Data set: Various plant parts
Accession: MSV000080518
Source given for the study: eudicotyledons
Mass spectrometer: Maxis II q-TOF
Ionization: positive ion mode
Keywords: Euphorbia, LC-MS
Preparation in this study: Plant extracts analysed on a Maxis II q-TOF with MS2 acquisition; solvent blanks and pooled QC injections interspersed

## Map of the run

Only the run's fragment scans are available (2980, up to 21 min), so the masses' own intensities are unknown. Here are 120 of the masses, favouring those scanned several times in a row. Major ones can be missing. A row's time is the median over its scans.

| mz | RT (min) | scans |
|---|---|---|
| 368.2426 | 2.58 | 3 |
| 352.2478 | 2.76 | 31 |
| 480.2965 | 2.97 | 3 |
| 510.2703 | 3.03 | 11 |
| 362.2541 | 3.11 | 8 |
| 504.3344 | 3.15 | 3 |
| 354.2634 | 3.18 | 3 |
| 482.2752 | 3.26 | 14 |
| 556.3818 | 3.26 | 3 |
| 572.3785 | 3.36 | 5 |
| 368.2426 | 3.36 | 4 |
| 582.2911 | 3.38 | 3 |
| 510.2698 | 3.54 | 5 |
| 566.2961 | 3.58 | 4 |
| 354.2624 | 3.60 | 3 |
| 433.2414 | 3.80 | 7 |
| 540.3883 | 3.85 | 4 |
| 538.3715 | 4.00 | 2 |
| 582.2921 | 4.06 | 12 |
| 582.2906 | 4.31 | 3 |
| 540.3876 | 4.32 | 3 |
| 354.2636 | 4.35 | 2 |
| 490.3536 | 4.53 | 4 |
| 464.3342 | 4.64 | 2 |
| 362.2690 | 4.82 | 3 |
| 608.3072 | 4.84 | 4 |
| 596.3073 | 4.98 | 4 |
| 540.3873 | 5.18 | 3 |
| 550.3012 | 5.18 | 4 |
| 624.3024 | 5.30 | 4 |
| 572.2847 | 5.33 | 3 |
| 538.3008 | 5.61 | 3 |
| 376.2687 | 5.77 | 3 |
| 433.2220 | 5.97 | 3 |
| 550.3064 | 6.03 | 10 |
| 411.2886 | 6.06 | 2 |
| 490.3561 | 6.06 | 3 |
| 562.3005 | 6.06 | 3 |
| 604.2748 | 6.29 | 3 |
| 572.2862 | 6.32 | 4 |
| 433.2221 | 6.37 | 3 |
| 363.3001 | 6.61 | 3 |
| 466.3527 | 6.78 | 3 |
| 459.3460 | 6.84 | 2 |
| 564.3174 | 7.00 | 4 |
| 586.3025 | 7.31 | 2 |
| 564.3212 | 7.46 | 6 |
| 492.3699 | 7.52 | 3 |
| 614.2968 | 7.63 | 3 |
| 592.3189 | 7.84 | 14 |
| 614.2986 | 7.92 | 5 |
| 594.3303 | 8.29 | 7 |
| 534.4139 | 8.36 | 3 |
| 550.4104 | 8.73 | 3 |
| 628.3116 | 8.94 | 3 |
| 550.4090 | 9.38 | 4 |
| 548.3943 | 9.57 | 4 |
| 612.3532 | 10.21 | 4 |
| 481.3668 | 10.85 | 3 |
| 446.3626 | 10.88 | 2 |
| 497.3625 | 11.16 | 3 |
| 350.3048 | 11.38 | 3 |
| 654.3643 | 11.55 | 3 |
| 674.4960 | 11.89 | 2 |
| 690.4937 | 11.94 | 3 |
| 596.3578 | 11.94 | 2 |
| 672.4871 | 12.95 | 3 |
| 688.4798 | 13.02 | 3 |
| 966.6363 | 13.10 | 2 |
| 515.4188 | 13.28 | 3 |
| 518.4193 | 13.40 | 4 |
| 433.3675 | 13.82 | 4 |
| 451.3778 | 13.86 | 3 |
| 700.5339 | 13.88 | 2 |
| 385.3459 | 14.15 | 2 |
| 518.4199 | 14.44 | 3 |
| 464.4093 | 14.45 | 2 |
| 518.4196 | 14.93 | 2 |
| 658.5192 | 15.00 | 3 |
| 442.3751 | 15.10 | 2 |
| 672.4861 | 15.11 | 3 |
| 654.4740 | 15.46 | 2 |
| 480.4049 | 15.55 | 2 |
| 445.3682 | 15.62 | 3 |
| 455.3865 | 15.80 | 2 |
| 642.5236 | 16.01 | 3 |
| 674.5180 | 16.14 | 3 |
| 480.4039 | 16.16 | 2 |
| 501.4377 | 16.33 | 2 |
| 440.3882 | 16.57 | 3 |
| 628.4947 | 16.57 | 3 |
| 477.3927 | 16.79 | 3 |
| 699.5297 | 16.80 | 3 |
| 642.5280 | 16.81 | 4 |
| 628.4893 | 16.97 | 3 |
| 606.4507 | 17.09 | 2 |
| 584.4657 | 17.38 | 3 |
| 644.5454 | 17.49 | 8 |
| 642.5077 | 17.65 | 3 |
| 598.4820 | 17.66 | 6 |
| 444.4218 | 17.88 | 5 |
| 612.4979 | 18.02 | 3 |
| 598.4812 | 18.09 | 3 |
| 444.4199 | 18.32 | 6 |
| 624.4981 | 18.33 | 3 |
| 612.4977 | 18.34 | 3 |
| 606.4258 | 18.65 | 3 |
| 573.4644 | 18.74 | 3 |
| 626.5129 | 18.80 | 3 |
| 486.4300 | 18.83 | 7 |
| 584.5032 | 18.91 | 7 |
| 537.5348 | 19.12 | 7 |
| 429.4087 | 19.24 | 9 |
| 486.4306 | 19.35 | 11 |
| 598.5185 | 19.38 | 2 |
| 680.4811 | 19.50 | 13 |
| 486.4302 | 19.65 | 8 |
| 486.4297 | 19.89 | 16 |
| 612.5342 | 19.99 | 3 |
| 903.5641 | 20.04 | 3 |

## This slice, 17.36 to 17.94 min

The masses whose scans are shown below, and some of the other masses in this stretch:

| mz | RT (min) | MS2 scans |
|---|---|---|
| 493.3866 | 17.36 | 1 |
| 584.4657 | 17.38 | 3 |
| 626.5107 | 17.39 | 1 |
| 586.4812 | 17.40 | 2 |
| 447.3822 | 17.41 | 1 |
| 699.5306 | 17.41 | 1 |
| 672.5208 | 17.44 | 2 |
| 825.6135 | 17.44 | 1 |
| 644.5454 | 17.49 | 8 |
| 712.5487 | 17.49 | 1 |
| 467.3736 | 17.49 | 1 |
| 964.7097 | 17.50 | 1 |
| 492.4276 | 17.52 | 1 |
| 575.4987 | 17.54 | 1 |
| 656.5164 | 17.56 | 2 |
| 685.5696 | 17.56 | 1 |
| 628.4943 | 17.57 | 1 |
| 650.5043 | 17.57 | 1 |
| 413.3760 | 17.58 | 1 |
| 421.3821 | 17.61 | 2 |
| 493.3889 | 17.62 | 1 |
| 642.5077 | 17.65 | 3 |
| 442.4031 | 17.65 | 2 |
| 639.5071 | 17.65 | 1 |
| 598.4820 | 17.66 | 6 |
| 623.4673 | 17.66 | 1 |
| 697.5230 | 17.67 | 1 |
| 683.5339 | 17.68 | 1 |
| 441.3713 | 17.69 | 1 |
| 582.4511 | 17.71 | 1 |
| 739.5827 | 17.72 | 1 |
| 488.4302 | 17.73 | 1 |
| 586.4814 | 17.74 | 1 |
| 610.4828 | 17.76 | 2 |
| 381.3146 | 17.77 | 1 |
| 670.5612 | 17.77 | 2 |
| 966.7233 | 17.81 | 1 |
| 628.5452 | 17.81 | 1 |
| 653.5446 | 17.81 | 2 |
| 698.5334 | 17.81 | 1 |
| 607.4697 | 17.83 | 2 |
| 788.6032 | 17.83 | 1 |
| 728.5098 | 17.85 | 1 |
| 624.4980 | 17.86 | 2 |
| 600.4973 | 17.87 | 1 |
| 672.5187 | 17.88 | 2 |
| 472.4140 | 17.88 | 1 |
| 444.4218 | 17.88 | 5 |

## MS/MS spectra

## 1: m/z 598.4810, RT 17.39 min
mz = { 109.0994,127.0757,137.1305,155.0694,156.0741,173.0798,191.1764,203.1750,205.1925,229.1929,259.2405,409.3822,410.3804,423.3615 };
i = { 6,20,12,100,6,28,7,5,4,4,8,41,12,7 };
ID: Ion C38H64NO4+, likely [M+NH4]+ of C38H60O4; structure open.
Peaks:
109.0994 C8H13+
127.0757 C7H11O2+
137.1305 C10H17+
155.0694 C8H11O3+
173.0798 C8H13O4+
205.1925 C15H25+
229.1929 C17H25+
259.2405 C19H31+
409.3822 C30H49+
410.3804 C29H48N+
423.3615 C30H47O+

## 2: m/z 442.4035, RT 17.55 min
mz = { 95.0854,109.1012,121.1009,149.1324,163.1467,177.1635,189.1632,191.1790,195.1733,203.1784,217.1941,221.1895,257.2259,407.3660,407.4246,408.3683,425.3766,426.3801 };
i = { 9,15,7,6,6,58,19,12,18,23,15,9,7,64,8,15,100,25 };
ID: Ion C30H52NO+, likely [M+NH4]+ of C30H48O; structure open. A better scan would help confirm this.
Peaks:
95.0854 C7H11+
109.1012 C8H13+
177.1635 C13H21+
195.1733 C13H23O+
217.1941 C16H25+
221.1895 C15H25O+
257.2259 C19H29+
407.3660 C30H47+ (loss of H2O + NH3)
425.3766 C30H49O+ (loss of NH3)

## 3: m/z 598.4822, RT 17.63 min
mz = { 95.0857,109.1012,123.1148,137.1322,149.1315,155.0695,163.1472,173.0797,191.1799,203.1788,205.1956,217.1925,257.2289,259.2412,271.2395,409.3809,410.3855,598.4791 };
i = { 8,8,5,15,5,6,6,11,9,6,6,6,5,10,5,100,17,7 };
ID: Ion C38H64NO4+, likely [M+NH4]+ of C38H60O4; structure open.
Peaks:
95.0857 C7H11+
109.1012 C8H13+
137.1322 C10H17+
155.0695 C8H11O3+
173.0797 C8H13O4+
205.1956 C15H25+
217.1925 C16H25+
257.2289 C19H29+
259.2412 C19H31+
271.2395 C20H31+
409.3809 C30H49+
598.4791 precursor

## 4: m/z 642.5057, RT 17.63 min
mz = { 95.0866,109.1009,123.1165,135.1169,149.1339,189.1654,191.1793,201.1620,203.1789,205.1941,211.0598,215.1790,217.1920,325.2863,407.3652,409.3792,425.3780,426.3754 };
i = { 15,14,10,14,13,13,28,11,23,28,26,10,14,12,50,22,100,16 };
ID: Ion C40H68NO5+, likely [M+NH4]+ of C40H64O5; structure open.
Peaks:
95.0866 C7H11+
109.1009 C8H13+
201.1620 C15H21+
205.1941 C15H25+
211.0598 C10H11O5+
215.1790 C16H23+
325.2863 C24H37+
407.3652 C30H47+
409.3792 C30H49+
425.3780 C30H49O+
426.3754 C29H48NO+

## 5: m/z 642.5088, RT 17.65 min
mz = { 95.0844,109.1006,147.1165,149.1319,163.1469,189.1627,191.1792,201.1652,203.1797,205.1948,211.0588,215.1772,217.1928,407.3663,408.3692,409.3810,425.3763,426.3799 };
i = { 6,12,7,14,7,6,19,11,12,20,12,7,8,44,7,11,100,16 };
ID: Ion C40H68NO5+, likely [M+NH4]+ of C40H64O5; structure open.
Peaks:
95.0844 C7H11+
109.1006 C8H13+
147.1165 C11H15+
201.1652 C15H21+
205.1948 C15H25+
211.0588 C10H11O5+
215.1772 C16H23+
217.1928 C16H25+
407.3663 C30H47+
409.3810 C30H49+
425.3763 C30H49O+

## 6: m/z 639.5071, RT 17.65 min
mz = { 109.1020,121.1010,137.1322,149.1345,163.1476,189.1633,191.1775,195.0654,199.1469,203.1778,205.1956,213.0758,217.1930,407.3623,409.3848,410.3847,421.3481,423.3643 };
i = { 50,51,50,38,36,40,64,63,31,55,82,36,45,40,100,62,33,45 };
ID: Ion formula probably C40H67N2O4+. Another ion of the same compound would help confirm this.
Peaks:
109.1020 C8H13+
137.1322 C10H17+
195.0654 C10H11O4+
199.1469 C15H19+
205.1956 C15H25+
409.3848 C30H49+
421.3481 C30H45O+
423.3643 C30H47O+

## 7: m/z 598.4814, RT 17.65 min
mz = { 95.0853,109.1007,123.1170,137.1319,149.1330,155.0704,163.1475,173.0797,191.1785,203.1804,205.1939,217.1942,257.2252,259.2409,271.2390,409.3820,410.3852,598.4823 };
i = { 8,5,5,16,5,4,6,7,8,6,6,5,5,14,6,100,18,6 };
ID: Ion C38H64NO4+, likely [M+NH4]+ of C38H60O4; structure open.
Peaks:
95.0853 C7H11+
109.1007 C8H13+
137.1319 C10H17+
155.0704 C8H11O3+
173.0797 C8H13O4+
205.1939 C15H25+
217.1942 C16H25+
257.2252 C19H29+
259.2409 C19H31+
271.2390 C20H31+
409.3820 C30H49+
598.4823 precursor

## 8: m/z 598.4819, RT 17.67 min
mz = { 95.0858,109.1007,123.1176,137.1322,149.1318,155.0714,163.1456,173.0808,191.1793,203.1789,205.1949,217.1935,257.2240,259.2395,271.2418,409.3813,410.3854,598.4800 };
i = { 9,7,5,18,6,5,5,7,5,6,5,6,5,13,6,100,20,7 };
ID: Ion C38H64NO4+, likely [M+NH4]+ of C38H60O4; structure open.
Peaks:
95.0858 C7H11+
109.1007 C8H13+
137.1322 C10H17+
155.0714 C8H11O3+
173.0808 C8H13O4+
205.1949 C15H25+
217.1935 C16H25+
257.2240 C19H29+
259.2395 C19H31+
271.2418 C20H31+
409.3813 C30H49+
598.4800 precursor

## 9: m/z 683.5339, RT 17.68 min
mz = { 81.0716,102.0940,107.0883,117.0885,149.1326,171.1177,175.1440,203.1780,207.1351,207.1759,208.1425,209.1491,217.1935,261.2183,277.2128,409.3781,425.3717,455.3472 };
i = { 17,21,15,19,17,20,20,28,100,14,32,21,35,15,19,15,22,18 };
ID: The ion is C42H71N2O5+. Another ion of the same compound would help confirm this.
Peaks:
81.0716 C6H9+
171.1177 C13H15+
175.1440 C8H19N2O2+
207.1759 C14H23O+
209.1491 C8H21N2O4+
217.1935 C16H25+
425.3717 C25H49N2O3+

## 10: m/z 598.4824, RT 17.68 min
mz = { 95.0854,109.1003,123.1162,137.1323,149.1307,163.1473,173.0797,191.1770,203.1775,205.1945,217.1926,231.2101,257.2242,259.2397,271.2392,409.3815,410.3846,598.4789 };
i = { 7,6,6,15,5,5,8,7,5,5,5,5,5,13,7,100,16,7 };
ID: Ion C38H64NO4+, likely [M+NH4]+ of C38H60O4; structure open. Class: Prenol lipids.
Peaks:
95.0854 C7H11+
109.1003 C8H13+
137.1323 C10H17+
173.0797 C8H13O4+
205.1945 C15H25+
217.1926 C16H25+
231.2101 C17H27+
257.2242 C19H29+
259.2397 C19H31+
271.2392 C20H31+
409.3815 C30H49+
598.4789 precursor

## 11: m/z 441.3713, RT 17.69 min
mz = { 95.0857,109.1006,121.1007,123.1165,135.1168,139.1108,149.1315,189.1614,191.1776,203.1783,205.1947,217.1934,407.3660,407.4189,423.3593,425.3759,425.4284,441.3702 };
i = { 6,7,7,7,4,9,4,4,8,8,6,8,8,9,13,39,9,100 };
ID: The ion is C30H49O2+.
Peaks:
95.0857 C7H11+
109.1006 C8H13+
139.1108 C9H15O+
205.1947 C15H25+
217.1934 C16H25+
423.3593 C30H47O+ (loss of H2O)
441.3702 precursor

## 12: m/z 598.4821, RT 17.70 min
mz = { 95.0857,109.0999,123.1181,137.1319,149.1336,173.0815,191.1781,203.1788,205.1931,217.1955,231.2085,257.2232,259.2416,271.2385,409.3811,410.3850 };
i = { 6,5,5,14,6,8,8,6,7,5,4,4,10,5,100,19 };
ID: Ion C38H64NO4+, likely [M+NH4]+ of C38H60O4; structure open.
Peaks:
95.0857 C7H11+
109.0999 C8H13+
137.1319 C10H17+
173.0815 C8H13O4+
205.1931 C15H25+
217.1955 C16H25+
231.2085 C17H27+
257.2232 C19H29+
259.2416 C19H31+
271.2385 C20H31+
409.3811 C30H49+

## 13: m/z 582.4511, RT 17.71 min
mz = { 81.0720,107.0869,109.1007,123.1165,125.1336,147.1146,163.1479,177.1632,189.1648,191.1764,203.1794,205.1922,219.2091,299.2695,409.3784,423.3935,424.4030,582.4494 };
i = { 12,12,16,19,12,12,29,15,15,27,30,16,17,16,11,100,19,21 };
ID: Fragments with one fitting formula: 125.1336 C9H17+, 107.0869 C8H11+. Tentative formulas, best first: C37H60NO4+, score 0.47.

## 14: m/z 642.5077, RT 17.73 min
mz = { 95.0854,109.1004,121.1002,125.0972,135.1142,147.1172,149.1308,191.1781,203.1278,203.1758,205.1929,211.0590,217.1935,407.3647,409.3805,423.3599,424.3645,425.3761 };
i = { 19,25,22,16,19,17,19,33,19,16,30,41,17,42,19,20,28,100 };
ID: Ion C40H68NO5+, likely [M+NH4]+ of C40H64O5; structure open. Class: Prenol lipids.
Peaks:
95.0854 C7H11+
109.1004 C8H13+
125.0972 C8H13O+
147.1172 C11H15+
203.1278 C10H19O4+
205.1929 C15H25+
211.0590 C10H11O5+
217.1935 C16H25+
407.3647 C30H47+
409.3805 C30H49+
423.3599 C30H47O+
425.3761 C30H49O+

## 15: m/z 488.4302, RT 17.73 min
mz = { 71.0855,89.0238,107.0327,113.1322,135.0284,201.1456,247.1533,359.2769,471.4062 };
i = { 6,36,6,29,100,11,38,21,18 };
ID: Ion C28H58NO5+, likely [M+NH4]+ of C28H54O5; structure open.
Peaks:
71.0855 C5H11+
89.0238 C3H5O3+
107.0327 C3H7O4+
113.1322 C8H17+
135.0284 C4H7O5+
247.1533 C12H23O5+
359.2769 C20H39O5+
471.4062 C28H55O5+ (loss of NH3)

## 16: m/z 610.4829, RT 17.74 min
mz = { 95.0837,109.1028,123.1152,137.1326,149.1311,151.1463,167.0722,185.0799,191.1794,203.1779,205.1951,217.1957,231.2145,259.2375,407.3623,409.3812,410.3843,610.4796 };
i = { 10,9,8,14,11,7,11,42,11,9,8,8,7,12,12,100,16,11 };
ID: Ion C39H64NO4+, likely [M+NH4]+ of C39H60O4; structure open.
Peaks:
95.0837 C7H11+
109.1028 C8H13+
137.1326 C10H17+
151.1463 C11H19+
185.0799 C9H13O4+
205.1951 C15H25+
217.1957 C16H25+
407.3623 C30H47+
409.3812 C30H49+
610.4796 precursor

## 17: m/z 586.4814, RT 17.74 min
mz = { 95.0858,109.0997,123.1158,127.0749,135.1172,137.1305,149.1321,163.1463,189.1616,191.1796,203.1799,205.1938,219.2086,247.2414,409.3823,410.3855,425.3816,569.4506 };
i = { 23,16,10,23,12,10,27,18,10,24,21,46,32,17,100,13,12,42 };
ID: [M+NH4]+ of C37H60O4; a weak lead is C=C(C)C1CCC2(C)CCC3(C)C(CCC4C5(C)CCC(OC(=O)CC(C)(C)CC(=O)O)C(C)(C)C5CCC43C)C12 or something close to it.
Peaks:
95.0858 C7H11+
109.0997 C8H13+
127.0749 C7H11O2+
137.1305 C10H17+
205.1938 C15H25+
219.2086 C16H27+
247.2414 C18H31+
409.3823 C30H49+
425.3816 C30H49O+
569.4506 C37H61O4+ (loss of NH3)
Ranked candidates for C37H60O4 [M+NH4]+:
C=C(C)C1CCC2(C)CCC3(C)C(CCC4C5(C)CCC(OC(=O)CC(C)(C)CC(=O)O)C(C)(C)C5CCC43C)C12: 26%
none of these: 74%

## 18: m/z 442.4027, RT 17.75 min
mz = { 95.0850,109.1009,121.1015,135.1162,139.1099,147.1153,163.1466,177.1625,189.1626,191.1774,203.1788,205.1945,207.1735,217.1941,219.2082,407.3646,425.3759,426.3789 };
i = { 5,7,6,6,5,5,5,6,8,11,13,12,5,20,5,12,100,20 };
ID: Ion C30H52NO+, likely [M+NH4]+ of C30H48O; structure open. A better scan would help confirm this.
Peaks:
95.0850 C7H11+
109.1009 C8H13+
139.1099 C9H15O+
147.1153 C11H15+
177.1625 C13H21+
205.1945 C15H25+
207.1735 C14H23O+
217.1941 C16H25+
219.2082 C16H27+
407.3646 C30H47+ (loss of H2O + NH3)
425.3759 C30H49O+ (loss of NH3)

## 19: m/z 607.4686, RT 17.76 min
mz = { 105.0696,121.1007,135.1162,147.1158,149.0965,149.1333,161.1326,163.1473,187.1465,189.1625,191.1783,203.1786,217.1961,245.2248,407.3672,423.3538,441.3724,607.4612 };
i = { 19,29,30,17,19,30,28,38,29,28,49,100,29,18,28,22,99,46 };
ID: The ion is C40H63O4+. Class: Prenol lipids.
Peaks:
105.0696 C8H9+
147.1158 C11H15+
149.0965 C10H13O+
187.1465 C14H19+
217.1961 C16H25+
245.2248 C18H29+
407.3672 C30H47+
441.3724 C30H49O2+

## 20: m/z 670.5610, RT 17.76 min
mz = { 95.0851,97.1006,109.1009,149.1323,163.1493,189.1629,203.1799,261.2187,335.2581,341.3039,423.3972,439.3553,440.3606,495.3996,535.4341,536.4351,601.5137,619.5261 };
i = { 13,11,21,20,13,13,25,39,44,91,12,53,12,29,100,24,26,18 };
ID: The ion is C39H76NO7+.
Peaks:
95.0851 C7H11+
97.1006 C7H13+
109.1009 C8H13+
261.2187 C18H29O+
335.2581 C21H35O3+
341.3039 C21H41O3+
495.3996 C30H55O5+

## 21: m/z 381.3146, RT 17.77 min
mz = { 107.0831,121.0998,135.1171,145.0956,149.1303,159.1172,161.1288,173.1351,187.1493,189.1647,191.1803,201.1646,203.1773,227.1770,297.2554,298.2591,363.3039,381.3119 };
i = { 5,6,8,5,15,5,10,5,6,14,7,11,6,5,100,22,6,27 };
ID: Ion formula probably C27H41O+.
Peaks:
159.1172 C12H15+
187.1493 C14H19+
201.1646 C15H21+
227.1770 C17H23+
297.2554 C22H33+ (loss of C5H8O)
363.3039 C27H39+ (loss of H2O)
381.3119 precursor

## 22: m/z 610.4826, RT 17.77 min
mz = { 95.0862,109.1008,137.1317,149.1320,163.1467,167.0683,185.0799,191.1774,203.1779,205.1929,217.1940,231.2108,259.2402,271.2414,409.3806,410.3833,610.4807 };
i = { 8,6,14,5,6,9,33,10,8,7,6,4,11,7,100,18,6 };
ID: Ion C39H64NO4+, likely [M+NH4]+ of C39H60O4; structure open.
Peaks:
95.0862 C7H11+
109.1008 C8H13+
137.1317 C10H17+
167.0683 C9H11O3+
185.0799 C9H13O4+
205.1929 C15H25+
217.1940 C16H25+
231.2108 C17H27+
259.2402 C19H31+
271.2414 C20H31+
409.3806 C30H49+
610.4807 precursor

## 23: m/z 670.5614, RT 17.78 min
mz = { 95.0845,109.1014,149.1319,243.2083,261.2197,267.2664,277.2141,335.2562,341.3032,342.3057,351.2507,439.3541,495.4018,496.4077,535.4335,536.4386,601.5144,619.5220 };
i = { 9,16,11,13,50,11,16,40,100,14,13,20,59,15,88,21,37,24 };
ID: Ion formula probably C39H76NO7+.
Peaks:
95.0845 C7H11+
109.1014 C8H13+
243.2083 C18H27+
261.2197 C18H29O+
267.2664 C18H35O+
277.2141 C18H29O2+
335.2562 C21H35O3+
341.3032 C21H41O3+
351.2507 C21H35O4+
495.4018 C30H55O5+

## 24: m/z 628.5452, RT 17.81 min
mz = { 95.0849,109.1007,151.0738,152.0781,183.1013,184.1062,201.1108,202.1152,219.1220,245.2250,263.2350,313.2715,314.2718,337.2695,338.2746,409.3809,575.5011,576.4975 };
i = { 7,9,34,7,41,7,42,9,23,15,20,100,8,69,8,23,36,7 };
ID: Ion formula probably C37H72NO6+. What was isolated is the M+2 isotope of that ion.

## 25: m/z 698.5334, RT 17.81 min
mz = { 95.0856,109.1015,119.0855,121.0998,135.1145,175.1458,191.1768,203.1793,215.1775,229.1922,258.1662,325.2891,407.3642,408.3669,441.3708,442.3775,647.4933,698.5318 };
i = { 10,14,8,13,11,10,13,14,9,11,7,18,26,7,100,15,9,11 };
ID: Fragments with one fitting formula: 109.1015 C8H13+.

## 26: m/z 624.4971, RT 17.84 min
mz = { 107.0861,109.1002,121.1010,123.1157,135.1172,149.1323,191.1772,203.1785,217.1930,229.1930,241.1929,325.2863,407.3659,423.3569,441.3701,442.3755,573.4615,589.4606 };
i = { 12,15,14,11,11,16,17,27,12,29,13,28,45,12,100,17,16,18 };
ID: Ion C40H66NO4+, likely [M+NH4]+ of C40H62O4; structure open.
Peaks:
107.0861 C8H11+
109.1002 C8H13+
217.1930 C16H25+
229.1930 C17H25+
241.1929 C18H25+
325.2863 C24H37+
407.3659 C30H47+
423.3569 C30H47O+
441.3701 C30H49O2+
589.4606 C40H61O3+ (loss of H2O + NH3)

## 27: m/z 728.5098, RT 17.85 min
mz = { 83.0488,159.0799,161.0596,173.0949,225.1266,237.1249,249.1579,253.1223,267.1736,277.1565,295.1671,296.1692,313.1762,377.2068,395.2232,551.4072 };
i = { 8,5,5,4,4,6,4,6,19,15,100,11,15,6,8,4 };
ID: Tentative formulas, best first: C43H70NO8+, score 0.25.

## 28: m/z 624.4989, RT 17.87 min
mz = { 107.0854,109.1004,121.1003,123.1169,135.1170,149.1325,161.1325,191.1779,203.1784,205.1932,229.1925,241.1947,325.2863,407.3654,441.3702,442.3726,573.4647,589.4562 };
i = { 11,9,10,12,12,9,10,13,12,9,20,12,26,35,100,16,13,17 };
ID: Ion C40H66NO4+, likely [M+NH4]+ of C40H62O4; structure open.
Peaks:
107.0854 C8H11+
109.1004 C8H13+
205.1932 C15H25+
229.1925 C17H25+
241.1947 C18H25+
325.2863 C24H37+
407.3654 C30H47+
441.3702 C30H49O2+
589.4562 C40H61O3+ (loss of H2O + NH3)

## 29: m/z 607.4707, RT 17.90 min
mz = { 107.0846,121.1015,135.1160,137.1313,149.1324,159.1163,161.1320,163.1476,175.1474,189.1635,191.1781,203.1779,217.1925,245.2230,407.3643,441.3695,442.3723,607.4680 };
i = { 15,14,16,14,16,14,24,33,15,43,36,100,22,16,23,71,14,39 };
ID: Appears at about the same time as scan 26, and the two masses fit one molecule, C40H62O4, as [M+NH4]+ there and [M+H]+ here. So this ion is probably C40H63O4+.
Peaks:
107.0846 C8H11+
137.1313 C10H17+
159.1163 C12H15+
175.1474 C13H19+
217.1925 C16H25+
245.2230 C18H29+
407.3643 C30H47+
441.3695 C30H49O2+
607.4680 precursor

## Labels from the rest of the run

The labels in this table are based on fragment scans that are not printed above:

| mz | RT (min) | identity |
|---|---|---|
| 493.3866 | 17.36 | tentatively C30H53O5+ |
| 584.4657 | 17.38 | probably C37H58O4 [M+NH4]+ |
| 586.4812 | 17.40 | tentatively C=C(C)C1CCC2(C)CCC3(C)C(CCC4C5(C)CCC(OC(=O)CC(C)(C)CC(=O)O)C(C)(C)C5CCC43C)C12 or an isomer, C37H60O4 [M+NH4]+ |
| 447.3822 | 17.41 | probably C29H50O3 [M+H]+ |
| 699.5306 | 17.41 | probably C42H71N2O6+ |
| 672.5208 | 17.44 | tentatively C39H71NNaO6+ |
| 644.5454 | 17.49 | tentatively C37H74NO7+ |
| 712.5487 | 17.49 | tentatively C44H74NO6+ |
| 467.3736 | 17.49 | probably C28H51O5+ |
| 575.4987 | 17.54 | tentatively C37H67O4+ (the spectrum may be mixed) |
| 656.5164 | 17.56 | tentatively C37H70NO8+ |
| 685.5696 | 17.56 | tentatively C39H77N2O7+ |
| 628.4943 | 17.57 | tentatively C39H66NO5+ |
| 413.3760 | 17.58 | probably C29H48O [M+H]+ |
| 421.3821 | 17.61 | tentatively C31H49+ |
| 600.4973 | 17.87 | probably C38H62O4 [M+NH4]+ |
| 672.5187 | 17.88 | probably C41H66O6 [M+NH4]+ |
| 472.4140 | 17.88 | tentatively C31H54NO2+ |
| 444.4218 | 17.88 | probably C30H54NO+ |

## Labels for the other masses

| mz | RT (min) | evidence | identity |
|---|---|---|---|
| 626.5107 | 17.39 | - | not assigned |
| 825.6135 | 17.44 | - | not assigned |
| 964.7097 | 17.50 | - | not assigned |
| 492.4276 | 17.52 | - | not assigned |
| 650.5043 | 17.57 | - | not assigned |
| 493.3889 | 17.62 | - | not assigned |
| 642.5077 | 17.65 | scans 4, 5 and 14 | probably C40H64O5 [M+NH4]+ |
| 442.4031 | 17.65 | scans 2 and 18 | probably C30H48O [M+NH4]+ |
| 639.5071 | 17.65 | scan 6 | tentatively C40H67N2O4+ |
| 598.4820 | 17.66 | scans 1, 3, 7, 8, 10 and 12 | probably C38H60O4 [M+NH4]+ |
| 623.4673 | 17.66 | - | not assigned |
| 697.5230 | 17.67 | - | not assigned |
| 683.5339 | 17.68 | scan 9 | probably C42H71N2O5+ |
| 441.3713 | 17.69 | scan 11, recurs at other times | C30H49O2+ (perhaps background, or a peak's tail) |
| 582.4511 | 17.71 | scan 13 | not assigned |
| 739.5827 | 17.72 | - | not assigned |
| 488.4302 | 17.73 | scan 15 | probably C28H54O5 [M+NH4]+ |
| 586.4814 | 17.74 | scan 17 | tentatively C=C(C)C1CCC2(C)CCC3(C)C(CCC4C5(C)CCC(OC(=O)CC(C)(C)CC(=O)O)C(C)(C)C5CCC43C)C12 or an isomer, C37H60O4 [M+NH4]+ |
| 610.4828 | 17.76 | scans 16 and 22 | probably C39H60O4 [M+NH4]+ |
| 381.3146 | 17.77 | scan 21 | tentatively C27H41O+ |
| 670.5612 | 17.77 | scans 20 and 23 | C39H76NO7+ |
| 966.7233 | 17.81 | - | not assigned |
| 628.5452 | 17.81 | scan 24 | perhaps an isotope peak of C37H72NO6+ |
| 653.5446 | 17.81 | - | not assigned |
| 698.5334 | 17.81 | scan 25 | not assigned |
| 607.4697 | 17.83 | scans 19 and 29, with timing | probably [M+H]+ of the molecule that gives 624.4980 (C40H62O4) |
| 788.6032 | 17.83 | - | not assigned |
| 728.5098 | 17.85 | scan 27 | not assigned |
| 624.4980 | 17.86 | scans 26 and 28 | probably C40H62O4 [M+NH4]+ |

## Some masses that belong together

- At 17.86 min, 2 masses probably come from one molecule, C40H62O4: 624.4980 [M+NH4]+ and 607.4697 [M+H]+.